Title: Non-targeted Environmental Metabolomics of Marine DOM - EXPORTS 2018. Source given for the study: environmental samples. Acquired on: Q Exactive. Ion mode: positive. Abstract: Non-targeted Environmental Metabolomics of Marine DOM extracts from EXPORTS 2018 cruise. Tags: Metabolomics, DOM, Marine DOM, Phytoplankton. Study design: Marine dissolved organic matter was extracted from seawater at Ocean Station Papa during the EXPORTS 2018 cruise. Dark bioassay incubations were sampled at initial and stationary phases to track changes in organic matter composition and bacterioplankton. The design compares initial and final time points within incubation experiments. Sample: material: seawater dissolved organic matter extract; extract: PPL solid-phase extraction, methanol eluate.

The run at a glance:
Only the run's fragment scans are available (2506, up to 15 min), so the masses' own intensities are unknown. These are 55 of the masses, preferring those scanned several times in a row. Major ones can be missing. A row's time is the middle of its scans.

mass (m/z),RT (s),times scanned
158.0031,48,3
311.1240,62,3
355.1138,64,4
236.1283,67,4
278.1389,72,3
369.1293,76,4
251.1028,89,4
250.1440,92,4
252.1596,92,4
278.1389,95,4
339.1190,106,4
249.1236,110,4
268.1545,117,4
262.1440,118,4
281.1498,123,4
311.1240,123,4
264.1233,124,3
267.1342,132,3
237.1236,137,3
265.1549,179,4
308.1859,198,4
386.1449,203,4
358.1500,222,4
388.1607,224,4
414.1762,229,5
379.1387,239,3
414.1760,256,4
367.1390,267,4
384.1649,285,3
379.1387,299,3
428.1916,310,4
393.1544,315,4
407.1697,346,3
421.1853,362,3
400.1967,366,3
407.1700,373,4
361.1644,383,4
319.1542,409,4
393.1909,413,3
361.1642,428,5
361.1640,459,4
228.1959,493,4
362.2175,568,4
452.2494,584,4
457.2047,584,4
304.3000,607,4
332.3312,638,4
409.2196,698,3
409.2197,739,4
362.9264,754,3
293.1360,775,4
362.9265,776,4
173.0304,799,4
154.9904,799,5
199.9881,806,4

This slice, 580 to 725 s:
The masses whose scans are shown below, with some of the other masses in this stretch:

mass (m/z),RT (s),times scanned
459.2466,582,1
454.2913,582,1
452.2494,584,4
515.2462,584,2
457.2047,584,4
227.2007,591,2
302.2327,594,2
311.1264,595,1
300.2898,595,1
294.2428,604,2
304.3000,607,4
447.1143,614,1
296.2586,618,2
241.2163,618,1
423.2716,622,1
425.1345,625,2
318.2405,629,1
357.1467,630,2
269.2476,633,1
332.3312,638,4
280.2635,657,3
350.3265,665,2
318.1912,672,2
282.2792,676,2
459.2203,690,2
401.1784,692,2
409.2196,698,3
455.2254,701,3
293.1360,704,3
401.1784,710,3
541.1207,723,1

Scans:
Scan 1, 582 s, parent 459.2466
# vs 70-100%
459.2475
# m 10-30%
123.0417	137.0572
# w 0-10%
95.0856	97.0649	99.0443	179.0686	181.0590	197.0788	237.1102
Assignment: Small ions: 99.0443 C5H7O2+, 97.0649 C6H9O+, 95.0856 C7H11+. No confident formula. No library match.

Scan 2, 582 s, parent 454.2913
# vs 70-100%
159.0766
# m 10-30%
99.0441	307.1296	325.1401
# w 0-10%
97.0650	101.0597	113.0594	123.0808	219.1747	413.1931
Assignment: Tentative formulas, best first: C23H40N3O6+ 0.52. Top candidate: [M+H]+ of C23H39N3O6. Under C23H40N3O6+: peaks explained: 325.1401 C15H21N2O6+, 159.0766 C6H11N2O3+. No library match.

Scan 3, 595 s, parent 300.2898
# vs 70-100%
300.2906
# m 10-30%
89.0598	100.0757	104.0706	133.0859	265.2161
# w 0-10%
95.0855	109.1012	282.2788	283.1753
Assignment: Assigned product ions: 282.2788 C18H36NO+, 109.1012 C8H13+, 104.0706 C4H10NO2+, 100.0757 C5H10NO+, 95.0855 C7H11+. Ion formula C18H38NO2+; adduct and structure open.

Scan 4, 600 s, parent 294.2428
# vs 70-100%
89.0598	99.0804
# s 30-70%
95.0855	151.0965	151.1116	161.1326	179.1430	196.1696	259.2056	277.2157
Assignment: Fragment formulas: 259.2056 C18H27O+, 196.1696 C12H22NO+, 179.1430 C12H19O+, 161.1326 C12H17+, 151.1116 C10H15O+, 99.0804 C6H11O+. Ion formula C18H32NO2+; adduct and structure open.

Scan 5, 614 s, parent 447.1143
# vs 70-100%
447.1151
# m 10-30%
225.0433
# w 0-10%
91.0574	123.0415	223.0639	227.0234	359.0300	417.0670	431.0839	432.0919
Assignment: Likely siloxane background ion.

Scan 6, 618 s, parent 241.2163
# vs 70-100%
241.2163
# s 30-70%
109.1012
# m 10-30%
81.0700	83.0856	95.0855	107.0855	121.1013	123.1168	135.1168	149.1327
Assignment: Assigned product ions: 123.1168 C9H15+, 121.1013 C9H13+, 109.1012 C8H13+, 95.0855 C7H11+, 83.0856 C6H11+, 81.0700 C6H9+. Likely formula C15H28O2 ([M+H]+, ion C15H29O2+).

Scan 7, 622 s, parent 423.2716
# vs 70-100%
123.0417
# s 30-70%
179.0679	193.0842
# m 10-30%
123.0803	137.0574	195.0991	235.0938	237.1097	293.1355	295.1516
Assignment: No confident formula. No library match.

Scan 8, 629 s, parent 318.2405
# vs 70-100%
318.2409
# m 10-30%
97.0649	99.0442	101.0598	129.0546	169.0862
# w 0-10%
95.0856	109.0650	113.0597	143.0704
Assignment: Ion formula C18H33NNaO2+; adduct and structure open. Another ion of the same compound would help confirm this.

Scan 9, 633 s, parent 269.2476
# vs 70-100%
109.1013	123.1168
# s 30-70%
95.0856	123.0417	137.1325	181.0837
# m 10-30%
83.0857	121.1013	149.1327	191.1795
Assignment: Fragment formulas: 137.1325 C10H17+, 123.1168 C9H15+, 121.1013 C9H13+, 109.1013 C8H13+, 95.0856 C7H11+, 83.0857 C6H11+. Likely formula C17H32O2 ([M+H]+, ion C17H33O2+).

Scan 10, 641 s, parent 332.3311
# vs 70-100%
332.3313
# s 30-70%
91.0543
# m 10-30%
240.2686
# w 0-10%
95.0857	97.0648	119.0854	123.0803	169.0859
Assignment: Fragments: 240.2686 C16H34N+, 91.0543 C7H7+. Ion formula C23H42N+; adduct and structure open. Likely class: Benzene and substituted derivatives.

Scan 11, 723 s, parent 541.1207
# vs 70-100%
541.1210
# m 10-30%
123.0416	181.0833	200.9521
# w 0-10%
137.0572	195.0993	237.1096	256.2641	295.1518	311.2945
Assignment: No confident formula. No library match.

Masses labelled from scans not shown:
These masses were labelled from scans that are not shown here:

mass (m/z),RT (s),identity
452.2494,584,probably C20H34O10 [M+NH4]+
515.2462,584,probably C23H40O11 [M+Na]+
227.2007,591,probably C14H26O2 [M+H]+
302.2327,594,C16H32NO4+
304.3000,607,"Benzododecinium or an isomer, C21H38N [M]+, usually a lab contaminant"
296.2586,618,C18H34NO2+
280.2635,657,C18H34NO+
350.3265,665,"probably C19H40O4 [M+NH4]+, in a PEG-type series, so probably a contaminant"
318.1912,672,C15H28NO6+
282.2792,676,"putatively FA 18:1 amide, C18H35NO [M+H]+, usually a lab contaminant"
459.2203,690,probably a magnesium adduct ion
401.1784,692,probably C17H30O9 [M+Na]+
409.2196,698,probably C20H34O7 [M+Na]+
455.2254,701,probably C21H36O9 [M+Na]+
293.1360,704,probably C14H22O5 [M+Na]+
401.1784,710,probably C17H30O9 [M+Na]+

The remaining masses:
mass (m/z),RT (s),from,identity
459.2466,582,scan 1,not assigned
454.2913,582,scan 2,not assigned
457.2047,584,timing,probably [M+Na]+ of the molecule that gives 452.2494 (C20H34O10)
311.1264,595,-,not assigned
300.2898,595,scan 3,C18H38NO2+
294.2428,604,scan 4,C18H32NO2+
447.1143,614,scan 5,probably a siloxane background ion
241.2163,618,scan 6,probably C15H28O2 [M+H]+
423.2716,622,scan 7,not assigned
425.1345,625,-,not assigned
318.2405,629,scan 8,probably C18H33NNaO2+
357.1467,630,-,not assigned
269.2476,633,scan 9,probably C17H32O2 [M+H]+
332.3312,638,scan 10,C23H42N+
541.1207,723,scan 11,not assigned

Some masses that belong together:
- At 584 s, 2 masses probably come from one molecule, C20H34O10: 452.2494 [M+NH4]+ and 457.2047 [M+Na]+.